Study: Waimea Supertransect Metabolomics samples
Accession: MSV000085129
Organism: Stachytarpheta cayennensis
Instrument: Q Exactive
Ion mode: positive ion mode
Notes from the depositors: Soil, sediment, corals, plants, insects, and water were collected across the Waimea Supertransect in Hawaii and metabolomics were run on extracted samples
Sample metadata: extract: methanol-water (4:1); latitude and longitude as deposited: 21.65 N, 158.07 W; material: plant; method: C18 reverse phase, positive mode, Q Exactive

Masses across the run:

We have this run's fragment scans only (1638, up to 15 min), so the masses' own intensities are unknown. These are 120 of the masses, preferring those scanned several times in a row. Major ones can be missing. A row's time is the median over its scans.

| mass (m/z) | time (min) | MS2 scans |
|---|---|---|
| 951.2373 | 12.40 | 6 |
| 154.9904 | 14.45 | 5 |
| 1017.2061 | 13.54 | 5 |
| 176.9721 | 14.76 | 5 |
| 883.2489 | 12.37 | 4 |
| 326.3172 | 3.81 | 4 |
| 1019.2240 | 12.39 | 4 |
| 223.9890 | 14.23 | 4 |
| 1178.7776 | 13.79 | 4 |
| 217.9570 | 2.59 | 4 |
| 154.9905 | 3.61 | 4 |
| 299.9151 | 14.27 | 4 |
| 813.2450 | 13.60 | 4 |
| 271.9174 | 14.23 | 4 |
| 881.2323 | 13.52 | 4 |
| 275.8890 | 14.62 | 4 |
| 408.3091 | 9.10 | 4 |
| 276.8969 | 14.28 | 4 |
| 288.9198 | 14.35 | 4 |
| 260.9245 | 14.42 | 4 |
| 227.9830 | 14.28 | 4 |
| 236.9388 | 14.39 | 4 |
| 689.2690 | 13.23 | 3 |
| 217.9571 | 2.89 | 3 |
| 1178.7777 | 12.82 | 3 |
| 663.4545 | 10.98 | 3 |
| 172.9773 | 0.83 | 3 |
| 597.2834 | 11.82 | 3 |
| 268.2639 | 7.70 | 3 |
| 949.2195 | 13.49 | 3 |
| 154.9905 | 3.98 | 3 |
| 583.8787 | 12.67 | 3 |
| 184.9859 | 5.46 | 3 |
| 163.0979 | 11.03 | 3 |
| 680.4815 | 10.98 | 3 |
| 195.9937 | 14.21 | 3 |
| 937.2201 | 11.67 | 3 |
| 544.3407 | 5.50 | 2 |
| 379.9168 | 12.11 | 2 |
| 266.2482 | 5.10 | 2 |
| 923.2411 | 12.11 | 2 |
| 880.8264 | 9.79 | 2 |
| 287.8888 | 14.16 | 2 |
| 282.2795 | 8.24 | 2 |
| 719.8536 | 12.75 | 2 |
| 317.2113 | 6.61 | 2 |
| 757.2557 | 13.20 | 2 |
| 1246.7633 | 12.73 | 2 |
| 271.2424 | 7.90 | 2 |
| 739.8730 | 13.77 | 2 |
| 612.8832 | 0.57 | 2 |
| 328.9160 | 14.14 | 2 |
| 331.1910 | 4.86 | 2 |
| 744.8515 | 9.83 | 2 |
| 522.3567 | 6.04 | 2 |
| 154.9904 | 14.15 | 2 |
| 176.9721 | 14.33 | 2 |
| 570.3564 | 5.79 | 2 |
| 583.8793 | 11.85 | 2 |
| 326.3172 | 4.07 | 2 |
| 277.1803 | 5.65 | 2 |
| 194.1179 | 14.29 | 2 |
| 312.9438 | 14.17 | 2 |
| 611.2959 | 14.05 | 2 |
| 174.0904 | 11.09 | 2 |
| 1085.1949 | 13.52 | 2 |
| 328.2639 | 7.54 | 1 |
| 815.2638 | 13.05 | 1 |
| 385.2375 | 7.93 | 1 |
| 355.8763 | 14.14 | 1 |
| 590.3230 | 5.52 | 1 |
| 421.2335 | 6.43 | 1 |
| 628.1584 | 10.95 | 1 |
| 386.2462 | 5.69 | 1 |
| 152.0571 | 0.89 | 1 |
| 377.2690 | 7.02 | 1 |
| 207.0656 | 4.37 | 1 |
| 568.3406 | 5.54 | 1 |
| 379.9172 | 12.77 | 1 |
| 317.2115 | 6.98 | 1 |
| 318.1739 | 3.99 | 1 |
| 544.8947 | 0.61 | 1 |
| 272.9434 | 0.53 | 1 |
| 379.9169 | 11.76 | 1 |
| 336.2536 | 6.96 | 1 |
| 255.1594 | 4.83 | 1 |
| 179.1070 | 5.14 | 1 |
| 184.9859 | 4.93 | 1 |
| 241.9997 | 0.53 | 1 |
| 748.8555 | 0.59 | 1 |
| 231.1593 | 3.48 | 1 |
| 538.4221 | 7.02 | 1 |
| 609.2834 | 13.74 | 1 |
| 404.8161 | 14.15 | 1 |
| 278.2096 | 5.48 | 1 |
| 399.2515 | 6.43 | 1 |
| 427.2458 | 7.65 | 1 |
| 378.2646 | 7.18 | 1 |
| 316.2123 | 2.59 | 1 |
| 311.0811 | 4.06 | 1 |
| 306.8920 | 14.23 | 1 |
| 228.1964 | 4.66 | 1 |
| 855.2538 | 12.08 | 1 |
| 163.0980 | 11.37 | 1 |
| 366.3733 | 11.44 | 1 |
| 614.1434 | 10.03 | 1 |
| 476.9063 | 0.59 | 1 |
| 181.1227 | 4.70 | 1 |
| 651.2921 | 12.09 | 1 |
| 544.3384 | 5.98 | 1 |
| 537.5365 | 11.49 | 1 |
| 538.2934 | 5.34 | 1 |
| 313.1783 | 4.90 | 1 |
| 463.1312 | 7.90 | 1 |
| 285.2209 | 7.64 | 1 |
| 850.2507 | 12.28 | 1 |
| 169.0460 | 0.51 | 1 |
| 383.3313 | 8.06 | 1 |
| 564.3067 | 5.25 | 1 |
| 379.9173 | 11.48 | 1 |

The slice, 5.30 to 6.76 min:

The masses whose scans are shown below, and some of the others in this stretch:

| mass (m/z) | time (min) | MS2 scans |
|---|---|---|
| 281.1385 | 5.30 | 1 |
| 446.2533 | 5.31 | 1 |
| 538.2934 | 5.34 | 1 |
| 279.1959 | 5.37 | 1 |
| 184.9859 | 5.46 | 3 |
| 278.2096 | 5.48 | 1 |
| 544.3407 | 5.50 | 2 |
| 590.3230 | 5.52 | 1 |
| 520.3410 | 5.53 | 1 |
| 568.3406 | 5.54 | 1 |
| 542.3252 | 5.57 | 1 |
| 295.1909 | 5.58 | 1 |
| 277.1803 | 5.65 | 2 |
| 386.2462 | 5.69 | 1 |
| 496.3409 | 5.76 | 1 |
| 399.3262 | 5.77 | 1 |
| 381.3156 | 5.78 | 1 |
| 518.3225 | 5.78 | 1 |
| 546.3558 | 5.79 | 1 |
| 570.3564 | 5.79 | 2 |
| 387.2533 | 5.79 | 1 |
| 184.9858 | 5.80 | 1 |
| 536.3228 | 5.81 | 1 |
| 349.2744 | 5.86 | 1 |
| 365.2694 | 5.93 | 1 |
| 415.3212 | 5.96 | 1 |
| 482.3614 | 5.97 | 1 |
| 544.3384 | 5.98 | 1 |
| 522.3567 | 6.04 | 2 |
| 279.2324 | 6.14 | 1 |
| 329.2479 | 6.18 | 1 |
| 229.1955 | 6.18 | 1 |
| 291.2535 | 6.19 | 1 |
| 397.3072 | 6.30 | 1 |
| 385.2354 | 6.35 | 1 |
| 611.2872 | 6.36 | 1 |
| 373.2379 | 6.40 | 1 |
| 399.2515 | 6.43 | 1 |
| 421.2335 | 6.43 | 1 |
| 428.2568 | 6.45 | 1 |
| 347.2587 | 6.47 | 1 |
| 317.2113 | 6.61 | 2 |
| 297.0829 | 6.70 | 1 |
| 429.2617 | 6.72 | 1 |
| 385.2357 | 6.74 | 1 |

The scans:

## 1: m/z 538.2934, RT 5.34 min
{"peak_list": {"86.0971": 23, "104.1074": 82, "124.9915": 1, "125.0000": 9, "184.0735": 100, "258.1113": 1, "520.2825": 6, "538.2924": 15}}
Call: Best ion formula, uncertain: C26H46NNaO7P+.
Peak formulas, by exact mass: 86.0971 = C5H12N+; 104.1074 = C5H14NO+; 520.2825 = C26H44NNaO6P+ loss of H2O; 538.2924 = C26H46NNaO7P+ (precursor)

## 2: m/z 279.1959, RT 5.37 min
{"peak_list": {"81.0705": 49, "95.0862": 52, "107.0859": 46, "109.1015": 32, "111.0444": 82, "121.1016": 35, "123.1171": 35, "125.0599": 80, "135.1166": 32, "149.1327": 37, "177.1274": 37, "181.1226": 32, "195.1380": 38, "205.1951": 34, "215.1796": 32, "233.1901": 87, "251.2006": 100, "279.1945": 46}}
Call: The ion is C17H27O3+.
Peak formulas, by exact mass: 81.0705 = C6H9+ loss of C11H18O3; 95.0862 = C7H11+ loss of C10H16O3; 107.0859 = C8H11+ loss of C9H16O3; 109.1015 = C8H13+ loss of C9H14O3; 111.0444 = C6H7O2+ loss of C11H20O; 121.1016 = C9H13+ loss of C8H14O3; 123.1171 = C9H15+ loss of C8H12O3; 125.0599 = C7H9O2+ loss of C10H18O; 135.1166 = C10H15+ loss of C7H12O3; 149.1327 = C11H17+ loss of C6H10O3; 177.1274 = C12H17O+ loss of C5H10O2; 181.1226 = C11H17O2+ loss of C6H10O; 195.1380 = C12H19O2+ loss of C5H8O; 205.1951 = C15H25+ loss of C2H2O3; 215.1796 = C16H23+ loss of CH2O2 + H2O; 233.1901 = C16H25O+ loss of CH2O2; 251.2006 = C16H27O2+ loss of CO; 279.1945 = C17H27O3+ (precursor)

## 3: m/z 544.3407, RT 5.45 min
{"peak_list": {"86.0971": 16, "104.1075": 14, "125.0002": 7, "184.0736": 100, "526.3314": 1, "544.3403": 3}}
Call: Lipid: LPC 20:4 (C28H50NO7P, [M+H]+).
Peak formulas, by exact mass: 86.0971 = C5H12N+; 104.1075 = C5H14NO+; 125.0002 = C2H6O4P+; 184.0736 = C5H15NO4P+; 544.3403 = C28H51NO7P+ (precursor)

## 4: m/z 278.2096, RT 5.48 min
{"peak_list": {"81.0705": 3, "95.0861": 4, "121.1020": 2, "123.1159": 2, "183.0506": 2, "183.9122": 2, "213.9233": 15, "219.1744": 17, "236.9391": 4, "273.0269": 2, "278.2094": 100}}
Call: No annotation.

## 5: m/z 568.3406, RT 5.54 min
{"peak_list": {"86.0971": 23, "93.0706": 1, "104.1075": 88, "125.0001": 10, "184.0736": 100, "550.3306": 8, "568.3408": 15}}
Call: lysophosphatidylcholine; LPC 22:6; C30H50NO7P; [M+H]+. Double-bond position and branching are not determined.
Peak formulas, by exact mass: 86.0971 = C5H12N+; 104.1075 = C5H14NO+; 125.0001 = C2H6O4P+; 184.0736 = C5H15NO4P+; 550.3306 = C30H49NO6P+ loss of H2O; 568.3408 = C30H51NO7P+ (precursor)

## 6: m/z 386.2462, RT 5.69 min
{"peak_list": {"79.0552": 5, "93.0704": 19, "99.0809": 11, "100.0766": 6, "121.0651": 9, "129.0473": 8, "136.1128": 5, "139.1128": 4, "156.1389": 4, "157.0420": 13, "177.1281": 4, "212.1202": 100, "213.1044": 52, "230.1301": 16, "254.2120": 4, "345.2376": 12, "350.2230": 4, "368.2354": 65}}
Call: Formula candidates: C20H37NO4P+, score 0.41.

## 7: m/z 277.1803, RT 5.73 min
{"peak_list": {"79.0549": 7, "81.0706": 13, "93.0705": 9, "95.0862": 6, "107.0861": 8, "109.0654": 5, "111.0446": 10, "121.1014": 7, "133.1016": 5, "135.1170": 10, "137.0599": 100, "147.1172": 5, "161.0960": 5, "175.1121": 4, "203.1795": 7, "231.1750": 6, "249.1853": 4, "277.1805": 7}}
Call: The ion is C17H25O3+.
Peak formulas, by exact mass: 79.0549 = C6H7+ loss of C11H18O3; 81.0706 = C6H9+ loss of C11H16O3; 93.0705 = C7H9+ loss of C10H16O3; 95.0862 = C7H11+ loss of C10H14O3; 107.0861 = C8H11+ loss of C9H14O3; 109.0654 = C7H9O+ loss of C10H16O2; 111.0446 = C6H7O2+ loss of C11H18O; 121.1014 = C9H13+ loss of C8H12O3; 133.1016 = C10H13+ loss of C7H12O3; 135.1170 = C10H15+ loss of C7H10O3; 137.0599 = C8H9O2+ loss of C9H16O; 147.1172 = C11H15+ loss of C6H10O3; 161.0960 = C11H13O+ loss of C6H12O2; 203.1795 = C15H23+ loss of C2H2O3; 231.1750 = C16H23O+ loss of CH2O2; 249.1853 = C16H25O2+ loss of CO; 277.1805 = C17H25O3+ (precursor)

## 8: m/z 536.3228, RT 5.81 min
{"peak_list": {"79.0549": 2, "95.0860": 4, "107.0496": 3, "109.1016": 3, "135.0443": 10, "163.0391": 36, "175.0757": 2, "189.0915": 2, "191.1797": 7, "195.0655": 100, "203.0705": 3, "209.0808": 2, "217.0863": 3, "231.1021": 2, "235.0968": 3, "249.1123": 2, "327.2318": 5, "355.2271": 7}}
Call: Best ion formula, uncertain: C29H46NO8+.
Peak formulas, by exact mass: 135.0443 = C8H7O2+; 163.0391 = C9H7O3+; 191.1797 = C14H23+; 195.0655 = C10H11O4+; 327.2318 = C22H31O2+; 355.2271 = C23H31O3+ loss of C6H15NO5

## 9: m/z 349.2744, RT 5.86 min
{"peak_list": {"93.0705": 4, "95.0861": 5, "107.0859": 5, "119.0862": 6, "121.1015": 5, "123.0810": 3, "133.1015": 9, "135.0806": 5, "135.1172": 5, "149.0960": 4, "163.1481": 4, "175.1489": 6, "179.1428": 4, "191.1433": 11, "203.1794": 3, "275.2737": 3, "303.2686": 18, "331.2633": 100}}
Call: The ion is C22H37O3+.
Peak formulas, by exact mass: 93.0705 = C7H9+; 95.0861 = C7H11+; 107.0859 = C8H11+; 119.0862 = C9H11+; 121.1015 = C9H13+; 133.1015 = C10H13+; 135.0806 = C9H11O+; 135.1172 = C10H15+; 175.1489 = C13H19+ loss of C9H18O3; 191.1433 = C13H19O+ loss of C9H18O2; 303.2686 = C21H35O+ loss of CH2O2; 331.2633 = C22H35O2+ loss of H2O
Ranked candidates for C22H36O3 [M+H]+: CC=Cc1oc(CCCCCCCCCCCCC(=O)O)c(C)c1C (in silico) (0.06); CCCC=Cc1oc(CCCCCCCCCCC(=O)O)c(C)c1C (0.06); not listed (0.88)

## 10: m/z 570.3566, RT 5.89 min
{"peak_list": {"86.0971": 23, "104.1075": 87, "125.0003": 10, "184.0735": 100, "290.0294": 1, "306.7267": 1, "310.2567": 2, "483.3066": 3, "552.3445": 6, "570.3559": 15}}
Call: LPC 22:5, C30H52NO7P, [M+H]+; lysophosphatidylcholine by its class-specific fragments.
Peak formulas, by exact mass: 86.0971 = C5H12N+; 104.1075 = C5H14NO+; 125.0003 = C2H6O4P+; 184.0735 = C5H15NO4P+; 570.3559 = C30H53NO7P+ (precursor)

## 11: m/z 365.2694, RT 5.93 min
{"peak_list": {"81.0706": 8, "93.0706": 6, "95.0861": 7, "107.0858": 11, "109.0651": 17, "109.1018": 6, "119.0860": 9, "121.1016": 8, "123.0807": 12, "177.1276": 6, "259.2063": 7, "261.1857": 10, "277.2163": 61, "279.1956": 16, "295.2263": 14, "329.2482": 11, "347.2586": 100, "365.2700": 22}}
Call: The ion is C22H37O4+.
Peak formulas, by exact mass: 81.0706 = C6H9+; 93.0706 = C7H9+; 95.0861 = C7H11+; 107.0858 = C8H11+; 109.0651 = C7H9O+; 109.1018 = C8H13+; 119.0860 = C9H11+; 121.1016 = C9H13+; 123.0807 = C8H11O+; 177.1276 = C12H17O+ loss of C10H20O3; 259.2063 = C18H27O+ loss of C4H10O3; 261.1857 = C17H25O2+ loss of C5H12O2; 277.2163 = C18H29O2+ loss of C4H8O2; 279.1956 = C17H27O3+ loss of C5H10O; 329.2482 = C22H33O2+ loss of 2 H2O; 347.2586 = C22H35O3+ loss of H2O; 365.2700 = C22H37O4+ (precursor)

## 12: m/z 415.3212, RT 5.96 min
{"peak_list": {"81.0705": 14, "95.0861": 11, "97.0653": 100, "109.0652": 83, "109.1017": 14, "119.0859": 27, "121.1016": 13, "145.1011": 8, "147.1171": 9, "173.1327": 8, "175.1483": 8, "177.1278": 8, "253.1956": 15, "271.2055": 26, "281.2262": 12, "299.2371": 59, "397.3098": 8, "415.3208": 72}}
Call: The ion is C27H43O3+.
Peak formulas, by exact mass: 81.0705 = C6H9+; 95.0861 = C7H11+; 97.0653 = C6H9O+; 109.0652 = C7H9O+; 109.1017 = C8H13+; 119.0859 = C9H11+; 121.1016 = C9H13+; 145.1011 = C11H13+; 147.1171 = C11H15+; 173.1327 = C13H17+; 175.1483 = C13H19+; 177.1278 = C12H17O+; 253.1956 = C19H25+ loss of C8H18O3; 299.2371 = C21H31O+ loss of C6H12O2; 415.3208 = C27H43O3+ (precursor)

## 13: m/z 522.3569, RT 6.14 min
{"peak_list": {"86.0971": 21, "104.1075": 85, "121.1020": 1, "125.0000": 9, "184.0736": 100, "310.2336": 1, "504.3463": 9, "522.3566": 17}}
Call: Lipid: LPC 18:1 (C26H52NO7P, [M+H]+).
Peak formulas, by exact mass: 86.0971 = C5H12N+; 104.1075 = C5H14NO+; 125.0000 = C2H6O4P+; 184.0736 = C5H15NO4P+; 504.3463 = C26H51NO6P+ loss of H2O; 522.3566 = C26H53NO7P+ (precursor)

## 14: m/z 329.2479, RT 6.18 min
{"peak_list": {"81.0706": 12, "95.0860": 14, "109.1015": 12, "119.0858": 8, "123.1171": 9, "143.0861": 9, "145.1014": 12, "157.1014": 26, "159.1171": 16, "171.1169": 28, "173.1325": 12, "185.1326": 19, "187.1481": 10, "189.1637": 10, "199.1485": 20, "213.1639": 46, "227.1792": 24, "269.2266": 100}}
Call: The ion is C22H33O2+.
Peak formulas, by exact mass: 81.0706 = C6H9+; 95.0860 = C7H11+; 109.1015 = C8H13+; 119.0858 = C9H11+; 123.1171 = C9H15+; 143.0861 = C11H11+ loss of C11H22O2; 145.1014 = C11H13+ loss of C11H20O2; 157.1014 = C12H13+ loss of C10H20O2; 159.1171 = C12H15+ loss of C10H18O2; 171.1169 = C13H15+ loss of C9H18O2; 173.1325 = C13H17+ loss of C9H16O2; 185.1326 = C14H17+ loss of C8H16O2; 187.1481 = C14H19+ loss of C8H14O2; 189.1637 = C14H21+ loss of C8H12O2; 199.1485 = C15H19+ loss of C7H14O2; 213.1639 = C16H21+ loss of C6H12O2; 269.2266 = C20H29+ loss of C2H4O2

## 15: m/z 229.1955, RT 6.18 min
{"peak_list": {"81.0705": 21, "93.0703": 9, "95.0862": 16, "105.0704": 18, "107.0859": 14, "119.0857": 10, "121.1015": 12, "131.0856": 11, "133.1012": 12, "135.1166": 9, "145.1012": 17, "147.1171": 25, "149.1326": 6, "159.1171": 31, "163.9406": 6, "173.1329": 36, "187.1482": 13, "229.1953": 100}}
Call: The ion is C17H25+.
Peak formulas, by exact mass: 81.0705 = C6H9+ loss of C11H16; 93.0703 = C7H9+ loss of C10H16; 95.0862 = C7H11+ loss of C10H14; 105.0704 = C8H9+ loss of C9H16; 107.0859 = C8H11+ loss of C9H14; 119.0857 = C9H11+ loss of C8H14; 121.1015 = C9H13+ loss of C8H12; 131.0856 = C10H11+ loss of C7H14; 133.1012 = C10H13+ loss of C7H12; 135.1166 = C10H15+ loss of C7H10; 145.1012 = C11H13+ loss of C6H12; 147.1171 = C11H15+ loss of C6H10; 149.1326 = C11H17+ loss of C6H8; 159.1171 = C12H15+ loss of C5H10; 173.1329 = C13H17+ loss of C4H8; 187.1482 = C14H19+ loss of C3H6; 229.1953 = C17H25+ (precursor)

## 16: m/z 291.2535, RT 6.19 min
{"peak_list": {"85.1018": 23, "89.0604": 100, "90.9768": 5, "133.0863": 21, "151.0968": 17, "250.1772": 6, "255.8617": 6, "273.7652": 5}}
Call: Likely formula C16H34O4 ([M+H]+, ion C16H35O4+).
Peak formulas, by exact mass: 85.1018 = C6H13+; 151.0968 = C6H15O4+ loss of C10H20

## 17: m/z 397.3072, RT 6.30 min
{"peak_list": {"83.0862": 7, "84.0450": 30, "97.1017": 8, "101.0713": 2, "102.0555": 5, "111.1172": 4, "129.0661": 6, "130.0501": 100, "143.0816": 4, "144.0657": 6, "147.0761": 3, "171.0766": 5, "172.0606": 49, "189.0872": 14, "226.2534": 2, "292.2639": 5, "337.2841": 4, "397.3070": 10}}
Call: Likely formula C22H40N2O4 ([M+H]+, ion C22H41N2O4+).
Peak formulas, by exact mass: 83.0862 = C6H11+; 84.0450 = C4H6NO+; 97.1017 = C7H13+; 102.0555 = C4H8NO2+; 111.1172 = C8H15+; 129.0661 = C5H9N2O2+; 130.0501 = C5H8NO3+; 144.0657 = C6H10NO3+; 171.0766 = C7H11N2O3+; 172.0606 = C7H10NO4+; 189.0872 = C7H13N2O4+; 292.2639 = C19H34NO+ loss of C3H7NO3; 397.3070 = C22H41N2O4+ (precursor)

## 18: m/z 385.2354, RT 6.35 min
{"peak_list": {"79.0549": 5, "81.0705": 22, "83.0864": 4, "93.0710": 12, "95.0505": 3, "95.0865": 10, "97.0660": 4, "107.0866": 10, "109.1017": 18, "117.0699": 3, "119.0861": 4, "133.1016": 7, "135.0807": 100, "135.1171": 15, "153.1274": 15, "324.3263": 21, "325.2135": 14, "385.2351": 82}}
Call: Not annotated.

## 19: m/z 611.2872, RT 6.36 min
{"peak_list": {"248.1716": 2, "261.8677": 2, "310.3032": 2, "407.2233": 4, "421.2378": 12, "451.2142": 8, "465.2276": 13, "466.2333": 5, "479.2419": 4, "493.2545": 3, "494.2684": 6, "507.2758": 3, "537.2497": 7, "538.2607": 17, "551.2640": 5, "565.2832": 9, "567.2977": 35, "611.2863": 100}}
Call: Likely formula C35H38N4O6 ([M+H]+, ion C35H39N4O6+). Likely class: Tetrapyrroles and derivatives.
Peak formulas, by exact mass: 479.2419 = C27H33N3O5+•; 537.2497 = C32H33N4O4+ loss of C3H6O2; 538.2607 = C34H36NO5+ loss of CH3N3O; 565.2832 = C34H37N4O4+ loss of CH2O2; 567.2977 = C34H39N4O4+ loss of CO2; 611.2863 = C35H39N4O6+ (precursor)
Ranked candidates for C35H38N4O6 [M+H]+: CCC1=C(C)C2=NC1=CC1=NC(=C(CC(=O)OC)C3=NC(=CC4=NC(=C2)C(CC)=C4C)C(C)C3CCC(=O)O)C(C(=O)O)=C1C (in silico) (0.06); CCC1c2cc3[nH]c4c(c3C)C(=O)C(C(=O)O)c4c3nc(cc4[nH]c(cc(n2)C1C)c(C(C)=O)c4C)C(C)C3CCC(=O)OC (0.06); not listed (0.88)

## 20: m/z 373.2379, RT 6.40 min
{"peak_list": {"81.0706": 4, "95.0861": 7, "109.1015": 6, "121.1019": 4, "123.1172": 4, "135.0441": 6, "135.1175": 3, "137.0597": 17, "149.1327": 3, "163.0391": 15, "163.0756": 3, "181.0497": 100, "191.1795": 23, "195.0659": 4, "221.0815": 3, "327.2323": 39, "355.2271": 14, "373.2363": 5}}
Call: The ion is C23H33O4+.
Peak formulas, by exact mass: 95.0861 = C7H11+; 109.1015 = C8H13+; 135.0441 = C8H7O2+; 137.0597 = C8H9O2+; 163.0391 = C9H7O3+; 181.0497 = C9H9O4+ loss of C14H24; 191.1795 = C14H23+ loss of C9H10O4; 195.0659 = C10H11O4+ loss of C13H22; 327.2323 = C22H31O2+ loss of CH2O2; 355.2271 = C23H31O3+ loss of H2O; 373.2363 = C23H33O4+ (precursor)

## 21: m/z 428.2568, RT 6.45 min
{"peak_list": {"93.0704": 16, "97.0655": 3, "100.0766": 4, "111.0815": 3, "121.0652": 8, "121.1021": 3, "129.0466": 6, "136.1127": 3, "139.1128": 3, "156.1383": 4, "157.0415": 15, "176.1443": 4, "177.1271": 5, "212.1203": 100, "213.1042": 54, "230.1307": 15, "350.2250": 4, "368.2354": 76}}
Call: Formula candidates: C22H39NO5P+, score 0.77. If right, neutral C22H38NO5P, [M+H]+. If C22H39NO5P+: assigned ions: 368.2354 C20H35NO3P+, 121.0652 C8H9O+, 93.0704 C7H9+. Neutral losses: C2H4O2 to 368.2354.

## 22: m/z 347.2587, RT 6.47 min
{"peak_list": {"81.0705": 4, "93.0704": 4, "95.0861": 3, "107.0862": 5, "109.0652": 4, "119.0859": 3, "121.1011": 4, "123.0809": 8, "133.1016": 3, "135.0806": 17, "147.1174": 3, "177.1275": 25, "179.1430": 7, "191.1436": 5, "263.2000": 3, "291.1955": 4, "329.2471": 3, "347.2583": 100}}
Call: The ion is C22H35O3+.
Peak formulas, by exact mass: 81.0705 = C6H9+; 93.0704 = C7H9+; 95.0861 = C7H11+; 107.0862 = C8H11+; 109.0652 = C7H9O+; 119.0859 = C9H11+; 121.1011 = C9H13+; 123.0809 = C8H11O+; 133.1016 = C10H13+; 135.0806 = C9H11O+; 147.1174 = C11H15+; 177.1275 = C12H17O+ loss of C10H18O2; 179.1430 = C12H19O+ loss of C10H16O2; 191.1436 = C13H19O+ loss of C9H16O2; 291.1955 = C18H27O3+ loss of C4H8; 347.2583 = C22H35O3+ (precursor)
Ranked candidates for C22H34O3 [M+H]+: CCCC=Cc1oc(C=CCCCCCCCCC(=O)O)c(C)c1C (in silico) (0.10); not listed (0.90)

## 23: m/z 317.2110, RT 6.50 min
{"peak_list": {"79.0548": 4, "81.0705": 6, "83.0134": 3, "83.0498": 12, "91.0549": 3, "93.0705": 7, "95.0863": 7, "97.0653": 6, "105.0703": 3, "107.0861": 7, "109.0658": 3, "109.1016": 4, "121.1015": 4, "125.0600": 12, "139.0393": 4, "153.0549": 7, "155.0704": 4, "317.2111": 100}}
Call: The ion is C20H29O3+.
Peak formulas, by exact mass: 79.0548 = C6H7+; 81.0705 = C6H9+; 83.0134 = C4H3O2+; 83.0498 = C5H7O+; 91.0549 = C7H7+; 93.0705 = C7H9+; 95.0863 = C7H11+; 97.0653 = C6H9O+; 105.0703 = C8H9+; 107.0861 = C8H11+; 109.0658 = C7H9O+; 109.1016 = C8H13+; 121.1015 = C9H13+ loss of C11H16O3; 125.0600 = C7H9O2+ loss of C13H20O; 139.0393 = C7H7O3+ loss of C13H22; 153.0549 = C8H9O3+ loss of C12H20; 155.0704 = C8H11O3+ loss of C12H18; 317.2111 = C20H29O3+ (precursor)

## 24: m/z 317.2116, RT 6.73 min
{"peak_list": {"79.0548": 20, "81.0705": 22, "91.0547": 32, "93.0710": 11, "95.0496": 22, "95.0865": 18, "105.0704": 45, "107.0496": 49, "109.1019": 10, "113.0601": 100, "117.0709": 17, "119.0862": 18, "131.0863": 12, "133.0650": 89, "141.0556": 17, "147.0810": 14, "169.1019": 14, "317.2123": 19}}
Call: The ion is C20H29O3+.
Peak formulas, by exact mass: 79.0548 = C6H7+; 81.0705 = C6H9+; 91.0547 = C7H7+; 93.0710 = C7H9+; 95.0496 = C6H7O+; 95.0865 = C7H11+; 105.0704 = C8H9+; 107.0496 = C7H7O+; 109.1019 = C8H13+; 113.0601 = C6H9O2+; 117.0709 = C9H9+; 119.0862 = C9H11+ loss of C11H18O3; 131.0863 = C10H11+ loss of C10H18O3; 133.0650 = C9H9O+ loss of C11H20O2; 141.0556 = C7H9O3+ loss of C13H20; 147.0810 = C10H11O+ loss of C10H18O2; 169.1019 = C13H13+ loss of C7H16O3; 317.2123 = C20H29O3+ (precursor)

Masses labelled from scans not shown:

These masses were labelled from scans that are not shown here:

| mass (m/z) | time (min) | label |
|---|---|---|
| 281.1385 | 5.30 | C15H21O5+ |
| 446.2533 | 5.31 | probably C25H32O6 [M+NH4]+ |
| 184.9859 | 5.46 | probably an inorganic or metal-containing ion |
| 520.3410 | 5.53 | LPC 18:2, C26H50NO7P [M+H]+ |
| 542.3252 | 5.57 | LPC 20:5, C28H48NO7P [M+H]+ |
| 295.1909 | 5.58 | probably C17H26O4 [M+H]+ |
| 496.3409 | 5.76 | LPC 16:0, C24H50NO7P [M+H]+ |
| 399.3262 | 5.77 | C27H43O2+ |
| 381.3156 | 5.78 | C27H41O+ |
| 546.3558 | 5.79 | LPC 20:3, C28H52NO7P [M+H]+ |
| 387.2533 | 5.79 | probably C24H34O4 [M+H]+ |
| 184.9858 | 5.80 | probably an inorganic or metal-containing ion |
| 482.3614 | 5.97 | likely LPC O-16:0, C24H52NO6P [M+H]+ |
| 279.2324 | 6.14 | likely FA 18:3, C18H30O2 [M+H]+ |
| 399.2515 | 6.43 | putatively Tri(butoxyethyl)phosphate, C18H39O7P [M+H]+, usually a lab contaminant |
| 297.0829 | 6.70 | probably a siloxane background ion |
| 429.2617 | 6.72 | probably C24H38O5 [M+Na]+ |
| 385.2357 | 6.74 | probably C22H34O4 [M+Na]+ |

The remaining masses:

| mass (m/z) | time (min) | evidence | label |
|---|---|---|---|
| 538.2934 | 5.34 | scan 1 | tentatively C26H46NNaO7P+ |
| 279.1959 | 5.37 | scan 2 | C17H27O3+ |
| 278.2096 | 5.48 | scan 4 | unassigned |
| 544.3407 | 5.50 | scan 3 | LPC 20:4, C28H50NO7P [M+H]+ |
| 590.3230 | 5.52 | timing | probably [M+Na]+ of the molecule that gives 568.3406 (LPC 22:6) |
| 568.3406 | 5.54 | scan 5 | LPC 22:6, C30H50NO7P [M+H]+ |
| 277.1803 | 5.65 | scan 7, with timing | probably [M+H-H2O]+ of the molecule that gives 295.1909 (C17H26O4) |
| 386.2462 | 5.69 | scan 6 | unassigned |
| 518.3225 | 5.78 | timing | probably [M+Na]+ of the molecule that gives 496.3409 (LPC 16:0) |
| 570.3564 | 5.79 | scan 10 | LPC 22:5, C30H52NO7P [M+H]+ |
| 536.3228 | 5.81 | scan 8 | tentatively C29H46NO8+ |
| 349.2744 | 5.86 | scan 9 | C22H37O3+ |
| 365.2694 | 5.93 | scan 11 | C22H37O4+ |
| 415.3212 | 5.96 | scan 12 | C27H43O3+ |
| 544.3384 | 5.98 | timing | probably [M+Na]+ of the molecule that gives 522.3567 (LPC 18:1) |
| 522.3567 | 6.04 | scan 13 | LPC 18:1, C26H52NO7P [M+H]+ |
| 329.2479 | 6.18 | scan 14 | C22H33O2+ |
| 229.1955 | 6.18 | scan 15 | C17H25+ |
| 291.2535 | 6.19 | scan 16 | probably C16H34O4 [M+H]+ |
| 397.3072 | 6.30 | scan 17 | probably C22H40N2O4 [M+H]+ |
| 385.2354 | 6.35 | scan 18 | unassigned |
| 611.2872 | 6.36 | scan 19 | probably C35H38N4O6 [M+H]+ |
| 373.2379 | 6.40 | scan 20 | C23H33O4+ |
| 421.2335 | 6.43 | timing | probably [M+Na]+ of the molecule that gives 399.2515 (putatively Tri(butoxyethyl)phosphate), usually a lab contaminant |
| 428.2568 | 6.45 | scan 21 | unassigned |
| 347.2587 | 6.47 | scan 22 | C22H35O3+ |
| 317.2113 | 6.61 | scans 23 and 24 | C20H29O3+ |

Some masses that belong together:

- At 5.54 min, 2 masses probably come from one molecule, LPC 22:6 (C30H50NO7P): 568.3406 [M+H]+ and 590.3230 [M+Na]+.
- At 5.58 min, 2 masses probably come from one molecule, C17H26O4: 295.1909 [M+H]+ and 277.1803 [M+H-H2O]+.
- At 5.76 min, 2 masses probably come from one molecule, LPC 16:0 (C24H50NO7P): 496.3409 [M+H]+ and 518.3225 [M+Na]+.
- At 6.04 min, 2 masses probably come from one molecule, LPC 18:1 (C26H52NO7P): 522.3567 [M+H]+ and 544.3384 [M+Na]+.
- At 6.43 min, 2 masses probably come from one molecule, putatively Tri(butoxyethyl)phosphate (C18H39O7P), usually a lab contaminant: 399.2515 [M+H]+ and 421.2335 [M+Na]+.